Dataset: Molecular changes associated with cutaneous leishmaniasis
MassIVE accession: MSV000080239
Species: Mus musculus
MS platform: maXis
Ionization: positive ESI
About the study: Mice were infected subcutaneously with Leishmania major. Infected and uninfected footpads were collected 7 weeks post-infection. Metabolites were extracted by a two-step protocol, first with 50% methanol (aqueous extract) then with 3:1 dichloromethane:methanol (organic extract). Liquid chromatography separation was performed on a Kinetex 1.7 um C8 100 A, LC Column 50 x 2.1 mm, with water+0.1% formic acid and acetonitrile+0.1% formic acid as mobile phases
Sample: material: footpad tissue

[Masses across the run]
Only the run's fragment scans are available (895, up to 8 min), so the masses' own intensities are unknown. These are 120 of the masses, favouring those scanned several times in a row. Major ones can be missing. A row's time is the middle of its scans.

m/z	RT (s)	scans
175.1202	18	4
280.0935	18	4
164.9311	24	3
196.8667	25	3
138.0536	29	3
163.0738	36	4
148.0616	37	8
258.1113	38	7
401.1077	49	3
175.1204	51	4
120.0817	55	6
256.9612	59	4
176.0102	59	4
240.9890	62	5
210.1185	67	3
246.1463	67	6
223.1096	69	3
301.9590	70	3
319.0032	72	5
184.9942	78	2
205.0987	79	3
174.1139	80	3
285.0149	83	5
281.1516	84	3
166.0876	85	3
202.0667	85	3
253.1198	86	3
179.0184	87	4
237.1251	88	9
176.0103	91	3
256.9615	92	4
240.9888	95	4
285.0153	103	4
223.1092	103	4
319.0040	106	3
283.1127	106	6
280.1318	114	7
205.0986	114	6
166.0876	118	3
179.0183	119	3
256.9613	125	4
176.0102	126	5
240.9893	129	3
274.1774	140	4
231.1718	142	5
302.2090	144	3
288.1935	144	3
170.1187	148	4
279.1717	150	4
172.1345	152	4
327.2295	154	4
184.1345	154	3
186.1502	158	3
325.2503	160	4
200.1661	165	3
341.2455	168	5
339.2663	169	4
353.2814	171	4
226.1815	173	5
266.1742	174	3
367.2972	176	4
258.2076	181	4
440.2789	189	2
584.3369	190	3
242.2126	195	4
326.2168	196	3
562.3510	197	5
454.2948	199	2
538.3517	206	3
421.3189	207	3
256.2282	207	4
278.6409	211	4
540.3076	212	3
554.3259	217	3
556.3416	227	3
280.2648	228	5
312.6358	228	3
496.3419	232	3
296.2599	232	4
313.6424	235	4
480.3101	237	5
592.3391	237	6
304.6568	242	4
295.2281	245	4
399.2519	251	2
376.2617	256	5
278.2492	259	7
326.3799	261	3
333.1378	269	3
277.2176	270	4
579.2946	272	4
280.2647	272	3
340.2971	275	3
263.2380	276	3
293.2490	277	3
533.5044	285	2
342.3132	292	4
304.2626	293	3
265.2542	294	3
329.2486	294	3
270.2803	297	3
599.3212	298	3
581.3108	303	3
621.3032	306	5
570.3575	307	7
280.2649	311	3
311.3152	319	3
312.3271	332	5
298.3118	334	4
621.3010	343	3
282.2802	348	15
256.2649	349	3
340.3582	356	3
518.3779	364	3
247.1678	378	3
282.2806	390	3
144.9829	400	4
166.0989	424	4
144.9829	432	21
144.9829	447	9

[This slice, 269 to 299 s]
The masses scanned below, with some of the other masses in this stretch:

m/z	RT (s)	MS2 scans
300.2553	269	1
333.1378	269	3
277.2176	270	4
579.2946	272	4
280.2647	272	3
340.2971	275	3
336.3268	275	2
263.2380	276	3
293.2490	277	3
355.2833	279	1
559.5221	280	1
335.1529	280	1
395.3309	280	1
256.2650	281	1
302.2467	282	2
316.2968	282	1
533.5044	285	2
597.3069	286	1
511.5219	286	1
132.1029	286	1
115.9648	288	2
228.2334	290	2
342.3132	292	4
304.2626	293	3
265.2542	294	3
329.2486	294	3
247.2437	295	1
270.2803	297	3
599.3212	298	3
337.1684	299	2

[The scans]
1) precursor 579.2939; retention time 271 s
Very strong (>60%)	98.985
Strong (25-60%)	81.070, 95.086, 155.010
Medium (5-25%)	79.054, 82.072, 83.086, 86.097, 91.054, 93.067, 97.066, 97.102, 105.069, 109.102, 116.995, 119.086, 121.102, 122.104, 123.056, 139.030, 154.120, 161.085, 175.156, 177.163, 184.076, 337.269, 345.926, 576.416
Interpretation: Fragments with one fitting formula: 121.102 C9H13+, 109.102 C8H13+, 97.102 C7H13+, 86.097 C5H12N+, 83.086 C6H11+.

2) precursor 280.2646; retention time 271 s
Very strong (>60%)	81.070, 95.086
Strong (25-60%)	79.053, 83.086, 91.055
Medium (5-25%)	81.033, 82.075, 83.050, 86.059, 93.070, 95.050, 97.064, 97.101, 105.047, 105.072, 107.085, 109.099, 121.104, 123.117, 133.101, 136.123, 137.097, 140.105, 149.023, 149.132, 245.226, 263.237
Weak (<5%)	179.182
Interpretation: Ion formula C18H34NO+; adduct and structure open.
Peaks:
79.053 = C6H7+
81.033 = C5H5O+
81.070 = C6H9+
83.050 = C5H7O+
83.086 = C6H11+
86.059 = C4H8NO+
91.055 = C7H7+
93.070 = C7H9+
95.050 = C6H7O+
95.086 = C7H11+
97.064 = C6H9O+
97.101 = C7H13+
107.085 = C8H11+
123.117 = C9H15+
133.101 = C10H13+
137.097 = C9H13O+
149.132 = C11H17+
245.226 = C18H29+
263.237 = C18H31O+

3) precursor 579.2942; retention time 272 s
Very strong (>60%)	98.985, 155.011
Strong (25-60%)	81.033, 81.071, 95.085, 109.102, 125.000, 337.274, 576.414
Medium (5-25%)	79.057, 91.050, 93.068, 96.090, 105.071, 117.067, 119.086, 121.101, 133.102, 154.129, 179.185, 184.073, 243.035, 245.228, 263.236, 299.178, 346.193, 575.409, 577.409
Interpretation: Tentatively the lipid LPI 18:2 (C27H49O12P, [M+H-H2O]+). This ion alone may not settle the call.
Peaks:
81.033 = C5H5O+
81.071 = C6H9+
95.085 = C7H11+
98.985 = H4O4P+
105.071 = C8H9+
109.102 = C8H13+
119.086 = C9H11+
121.101 = C9H13+
125.000 = C2H6O4P+
133.102 = C10H13+
155.011 = C3H8O5P+
245.228 = C18H29+
263.236 = C18H31O+
337.274 = C21H37O3+

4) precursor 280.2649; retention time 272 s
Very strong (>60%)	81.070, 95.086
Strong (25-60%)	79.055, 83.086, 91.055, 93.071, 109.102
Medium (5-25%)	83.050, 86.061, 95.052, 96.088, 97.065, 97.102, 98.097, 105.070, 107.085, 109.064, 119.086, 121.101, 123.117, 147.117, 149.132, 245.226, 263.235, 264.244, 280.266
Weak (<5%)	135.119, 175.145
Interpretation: Ion formula C18H34NO+; adduct and structure open.
Peaks:
79.055 = C6H7+
81.070 = C6H9+
83.050 = C5H7O+
83.086 = C6H11+
86.061 = C4H8NO+
91.055 = C7H7+
93.071 = C7H9+
95.086 = C7H11+
97.065 = C6H9O+
97.102 = C7H13+
98.097 = C6H12N+
105.070 = C8H9+
107.085 = C8H11+
109.064 = C7H9O+
109.102 = C8H13+
119.086 = C9H11+
121.101 = C9H13+
123.117 = C9H15+
135.119 = C10H15+
147.117 = C11H15+
149.132 = C11H17+
245.226 = C18H29+
263.235 = C18H31O+
280.266 = C18H34NO+ (precursor)

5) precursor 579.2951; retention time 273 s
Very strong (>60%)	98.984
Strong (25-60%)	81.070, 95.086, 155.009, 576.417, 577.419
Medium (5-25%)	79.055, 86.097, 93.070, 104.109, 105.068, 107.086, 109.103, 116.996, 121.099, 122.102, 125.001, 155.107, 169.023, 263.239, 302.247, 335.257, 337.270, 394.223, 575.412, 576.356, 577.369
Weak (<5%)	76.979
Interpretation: Fragments with one fitting formula: 169.023 C6H5N2O4+, 109.103 C8H13+, 104.109 C5H14NO+, 95.086 C7H11+, 86.097 C5H12N+, 79.055 C6H7+.

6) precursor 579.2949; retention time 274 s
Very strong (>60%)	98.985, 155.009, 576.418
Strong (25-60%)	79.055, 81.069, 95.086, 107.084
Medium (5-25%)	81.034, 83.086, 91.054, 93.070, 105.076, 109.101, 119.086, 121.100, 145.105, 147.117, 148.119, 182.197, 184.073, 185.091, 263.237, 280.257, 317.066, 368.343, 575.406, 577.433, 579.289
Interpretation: Fragments with one fitting formula: 95.086 C7H11+, 83.086 C6H11+.

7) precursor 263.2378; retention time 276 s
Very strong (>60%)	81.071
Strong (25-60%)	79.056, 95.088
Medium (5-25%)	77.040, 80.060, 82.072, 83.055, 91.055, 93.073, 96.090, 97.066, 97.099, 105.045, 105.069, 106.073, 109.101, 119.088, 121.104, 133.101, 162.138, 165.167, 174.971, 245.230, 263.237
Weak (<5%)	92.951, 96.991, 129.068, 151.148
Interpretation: Ion formula C18H31O+; adduct and structure open.
Peaks:
77.040 = C6H5+
79.056 = C6H7+
81.071 = C6H9+
91.055 = C7H7+
97.066 = C6H9O+
105.069 = C8H9+
109.101 = C8H13+
133.101 = C10H13+
151.148 = C11H19+
263.237 = C18H31O+ (precursor)

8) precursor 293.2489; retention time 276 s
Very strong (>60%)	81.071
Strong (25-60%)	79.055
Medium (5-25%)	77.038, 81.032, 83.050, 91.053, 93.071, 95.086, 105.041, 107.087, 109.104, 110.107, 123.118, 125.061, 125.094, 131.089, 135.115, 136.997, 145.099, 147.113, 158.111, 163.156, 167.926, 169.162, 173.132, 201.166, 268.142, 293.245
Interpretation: Ion formula C19H33O2+; adduct and structure open.
Peaks:
77.038 = C6H5+
79.055 = C6H7+
81.032 = C5H5O+
81.071 = C6H9+
83.050 = C5H7O+
91.053 = C7H7+
93.071 = C7H9+
95.086 = C7H11+
107.087 = C8H11+
123.118 = C9H15+
125.061 = C7H9O2+
135.115 = C10H15+
293.245 = C19H33O2+ (precursor)

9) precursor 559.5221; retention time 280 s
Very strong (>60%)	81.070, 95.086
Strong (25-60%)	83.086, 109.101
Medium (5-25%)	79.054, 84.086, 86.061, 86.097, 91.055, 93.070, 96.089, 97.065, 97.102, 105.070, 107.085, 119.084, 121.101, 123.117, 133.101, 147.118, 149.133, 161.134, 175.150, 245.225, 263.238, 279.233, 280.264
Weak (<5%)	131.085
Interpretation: Ion formula C36H67N2O2+; adduct and structure open.
Peaks:
79.054 = C6H7+
81.070 = C6H9+
83.086 = C6H11+
86.061 = C4H8NO+
86.097 = C5H12N+
91.055 = C7H7+
93.070 = C7H9+
95.086 = C7H11+
97.065 = C6H9O+
97.102 = C7H13+
105.070 = C8H9+
107.085 = C8H11+
109.101 = C8H13+
119.084 = C9H11+
121.101 = C9H13+
123.117 = C9H15+
131.085 = C10H11+
133.101 = C10H13+
147.118 = C11H15+
149.133 = C11H17+
161.134 = C12H17+
175.150 = C13H19+
263.238 = C18H31O+
279.233 = C18H31O2+
280.264 = C18H34NO+

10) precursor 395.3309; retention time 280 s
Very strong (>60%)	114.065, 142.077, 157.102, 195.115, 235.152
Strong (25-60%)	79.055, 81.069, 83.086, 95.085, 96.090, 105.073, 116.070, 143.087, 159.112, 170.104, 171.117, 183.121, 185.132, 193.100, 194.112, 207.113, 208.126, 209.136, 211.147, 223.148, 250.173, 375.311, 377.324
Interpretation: Neutral losses: H2O to 377.324. Fragments with one fitting formula: 116.070 C5H10NO2+, 114.065 C4H8N3O+, 83.086 C6H11+, 79.055 C6H7+.

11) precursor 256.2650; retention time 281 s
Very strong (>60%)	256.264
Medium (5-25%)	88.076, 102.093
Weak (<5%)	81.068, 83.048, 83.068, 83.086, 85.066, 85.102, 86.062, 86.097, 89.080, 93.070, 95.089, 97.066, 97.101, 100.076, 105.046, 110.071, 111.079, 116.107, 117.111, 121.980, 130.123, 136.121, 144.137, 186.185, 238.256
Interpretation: Ion formula C16H34NO+; adduct and structure open. Likely class: Fatty Acyls.
Peaks:
83.048 = C5H7O+
83.086 = C6H11+
85.066 = C5H9O+
85.102 = C6H13+
86.097 = C5H12N+
88.076 = C4H10NO+
93.070 = C7H9+
97.066 = C6H9O+
97.101 = C7H13+
100.076 = C5H10NO+
102.093 = C5H12NO+
111.079 = C7H11O+
116.107 = C6H14NO+
130.123 = C7H16NO+
186.185 = C11H24NO+
256.264 = C16H34NO+ (precursor)

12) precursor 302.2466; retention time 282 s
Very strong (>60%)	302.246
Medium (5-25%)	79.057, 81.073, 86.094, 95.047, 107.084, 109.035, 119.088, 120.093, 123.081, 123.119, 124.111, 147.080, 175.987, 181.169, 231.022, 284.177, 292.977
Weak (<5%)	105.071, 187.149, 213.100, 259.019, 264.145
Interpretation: Ion formula C18H33NNaO+; adduct and structure open. This ion alone may not settle the call.

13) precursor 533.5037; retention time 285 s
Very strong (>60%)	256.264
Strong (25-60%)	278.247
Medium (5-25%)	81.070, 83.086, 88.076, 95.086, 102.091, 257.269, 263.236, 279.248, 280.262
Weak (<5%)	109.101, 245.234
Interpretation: Ion formula C32H66N2NaO2+; adduct and structure open. This ion alone may not settle the call.
Peaks:
81.070 = C6H9+
83.086 = C6H11+
88.076 = C4H10NO+
95.086 = C7H11+
102.091 = C5H12NO+
256.264 = C16H34NO+

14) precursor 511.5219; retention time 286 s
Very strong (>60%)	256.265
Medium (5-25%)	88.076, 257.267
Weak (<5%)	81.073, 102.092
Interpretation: Ion formula C32H67N2O2+; adduct and structure open. Likely class: Fatty Acyls.
Peaks:
88.076 = C4H10NO+
256.265 = C16H34NO+

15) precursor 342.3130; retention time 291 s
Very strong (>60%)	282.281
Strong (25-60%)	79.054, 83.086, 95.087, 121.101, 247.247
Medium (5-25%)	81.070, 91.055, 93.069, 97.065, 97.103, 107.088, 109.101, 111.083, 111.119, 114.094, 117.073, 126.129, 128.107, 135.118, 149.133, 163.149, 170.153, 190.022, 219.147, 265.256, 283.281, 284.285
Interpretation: Fragments with one fitting formula: 135.118 C10H15+, 126.129 C8H16N+, 111.119 C8H15+, 95.087 C7H11+, 83.086 C6H11+.

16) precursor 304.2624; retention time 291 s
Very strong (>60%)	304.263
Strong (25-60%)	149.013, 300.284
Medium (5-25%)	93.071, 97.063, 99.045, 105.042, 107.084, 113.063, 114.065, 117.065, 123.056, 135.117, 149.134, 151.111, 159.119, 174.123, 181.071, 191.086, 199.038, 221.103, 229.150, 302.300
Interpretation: Tentative composition C20H34NO+. A better scan would help confirm this. Much of the strong signal is not assigned to this ion.

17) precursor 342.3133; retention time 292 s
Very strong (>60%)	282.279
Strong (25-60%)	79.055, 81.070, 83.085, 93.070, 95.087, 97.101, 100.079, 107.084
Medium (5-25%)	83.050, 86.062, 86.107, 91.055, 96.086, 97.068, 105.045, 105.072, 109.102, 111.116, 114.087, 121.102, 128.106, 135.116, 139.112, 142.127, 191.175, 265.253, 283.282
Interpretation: Candidate ion formulas, none certain: C19H40N3O2+ 0.11. Fragments with one fitting formula: 121.102 C9H13+, 111.116 C8H15+, 109.102 C8H13+, 97.101 C7H13+, 95.087 C7H11+, 86.062 C4H8NO+, 83.085 C6H11+, 79.055 C6H7+.

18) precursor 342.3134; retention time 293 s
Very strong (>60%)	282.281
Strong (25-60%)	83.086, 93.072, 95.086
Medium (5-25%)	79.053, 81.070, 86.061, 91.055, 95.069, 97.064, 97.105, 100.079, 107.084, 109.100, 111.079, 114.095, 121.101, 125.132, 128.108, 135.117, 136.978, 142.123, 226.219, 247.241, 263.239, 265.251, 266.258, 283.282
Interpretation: Fragments with one fitting formula: 125.132 C9H17+, 86.061 C4H8NO+, 83.086 C6H11+.

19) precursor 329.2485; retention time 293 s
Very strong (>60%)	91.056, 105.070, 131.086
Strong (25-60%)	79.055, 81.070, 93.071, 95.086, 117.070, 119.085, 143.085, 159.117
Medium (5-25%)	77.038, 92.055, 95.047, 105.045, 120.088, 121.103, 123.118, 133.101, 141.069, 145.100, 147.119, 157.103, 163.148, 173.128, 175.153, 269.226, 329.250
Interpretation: Ion formula C22H33O2+; adduct and structure open.
Peaks:
77.038 = C6H5+
79.055 = C6H7+
81.070 = C6H9+
91.056 = C7H7+
93.071 = C7H9+
95.047 = C6H7O+
95.086 = C7H11+
105.070 = C8H9+
117.070 = C9H9+
119.085 = C9H11+
121.103 = C9H13+
123.118 = C9H15+
131.086 = C10H11+
133.101 = C10H13+
141.069 = C11H9+
143.085 = C11H11+
145.100 = C11H13+
147.119 = C11H15+
157.103 = C12H13+
159.117 = C12H15+
163.148 = C12H19+
269.226 = C20H29+
329.250 = C22H33O2+ (precursor)

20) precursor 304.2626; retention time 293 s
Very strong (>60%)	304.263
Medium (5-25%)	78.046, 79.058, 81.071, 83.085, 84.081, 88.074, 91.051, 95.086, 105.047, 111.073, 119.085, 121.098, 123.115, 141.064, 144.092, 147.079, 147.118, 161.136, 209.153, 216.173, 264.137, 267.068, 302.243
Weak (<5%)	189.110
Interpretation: Tentative composition C20H34NO+. A better scan would help confirm this.

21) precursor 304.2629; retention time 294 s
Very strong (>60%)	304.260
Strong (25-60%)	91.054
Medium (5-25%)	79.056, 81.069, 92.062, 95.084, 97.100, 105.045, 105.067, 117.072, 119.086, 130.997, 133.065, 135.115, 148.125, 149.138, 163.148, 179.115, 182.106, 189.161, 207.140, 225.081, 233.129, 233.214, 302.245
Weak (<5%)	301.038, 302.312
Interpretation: Tentatively the lipid FA 18:1 amide (C18H35NO, [M+Na]+). This ion alone may not settle the call.
Peaks:
79.056 = C6H7+
97.100 = C7H13+
119.086 = C9H11+
304.260 = C18H35NNaO+ (precursor)

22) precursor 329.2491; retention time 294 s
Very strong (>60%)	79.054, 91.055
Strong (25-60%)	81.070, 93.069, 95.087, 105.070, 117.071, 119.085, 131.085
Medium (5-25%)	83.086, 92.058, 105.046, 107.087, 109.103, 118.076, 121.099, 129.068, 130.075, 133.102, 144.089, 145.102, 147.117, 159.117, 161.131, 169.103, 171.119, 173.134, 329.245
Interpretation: Tentative composition C22H33O2+. A better scan would help confirm this.
Peaks:
79.054 = C6H7+
81.070 = C6H9+
83.086 = C6H11+
91.055 = C7H7+
93.069 = C7H9+
95.087 = C7H11+
105.070 = C8H9+
107.087 = C8H11+
109.103 = C8H13+
117.071 = C9H9+
119.085 = C9H11+
129.068 = C10H9+
131.085 = C10H11+
133.102 = C10H13+
145.102 = C11H13+
147.117 = C11H15+
159.117 = C12H15+
161.131 = C12H17+
169.103 = C13H13+
171.119 = C13H15+
173.134 = C13H17+
329.245 = C22H33O2+ (precursor)

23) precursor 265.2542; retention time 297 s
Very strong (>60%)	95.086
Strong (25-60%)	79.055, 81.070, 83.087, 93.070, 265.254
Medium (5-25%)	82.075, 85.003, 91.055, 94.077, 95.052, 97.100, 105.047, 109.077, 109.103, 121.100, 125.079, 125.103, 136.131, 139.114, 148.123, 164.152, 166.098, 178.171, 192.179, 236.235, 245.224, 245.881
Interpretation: Ion formula C18H33O+; adduct and structure open. A better scan would help confirm this.
Peaks:
79.055 = C6H7+
81.070 = C6H9+
83.087 = C6H11+
91.055 = C7H7+
93.070 = C7H9+
95.086 = C7H11+
97.100 = C7H13+
109.103 = C8H13+
121.100 = C9H13+
265.254 = C18H33O+ (precursor)

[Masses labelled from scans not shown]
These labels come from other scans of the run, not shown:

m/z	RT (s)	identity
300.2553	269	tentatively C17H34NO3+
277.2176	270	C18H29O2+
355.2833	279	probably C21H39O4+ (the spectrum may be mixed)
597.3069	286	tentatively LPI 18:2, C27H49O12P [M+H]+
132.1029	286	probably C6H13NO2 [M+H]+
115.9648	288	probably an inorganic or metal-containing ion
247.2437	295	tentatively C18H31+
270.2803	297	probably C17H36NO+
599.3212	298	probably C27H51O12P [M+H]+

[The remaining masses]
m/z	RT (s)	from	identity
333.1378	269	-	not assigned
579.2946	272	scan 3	tentatively LPI 18:2, C27H49O12P [M+H-H2O]+
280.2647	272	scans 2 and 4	C18H34NO+
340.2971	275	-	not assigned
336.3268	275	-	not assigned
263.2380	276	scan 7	C18H31O+
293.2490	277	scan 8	C19H33O2+
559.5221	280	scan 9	C36H67N2O2+
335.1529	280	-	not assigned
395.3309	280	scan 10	not assigned
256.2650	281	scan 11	C16H34NO+
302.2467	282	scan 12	probably C18H33NNaO+
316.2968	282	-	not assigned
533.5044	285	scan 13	probably C32H66N2NaO2+
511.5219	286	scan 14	C32H67N2O2+
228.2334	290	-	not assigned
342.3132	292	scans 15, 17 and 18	not assigned
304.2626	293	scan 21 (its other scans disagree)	tentatively FA 18:1 amide, C18H35NO [M+Na]+, usually a lab contaminant
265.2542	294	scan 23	probably C18H33O+
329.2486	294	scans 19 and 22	C22H33O2+
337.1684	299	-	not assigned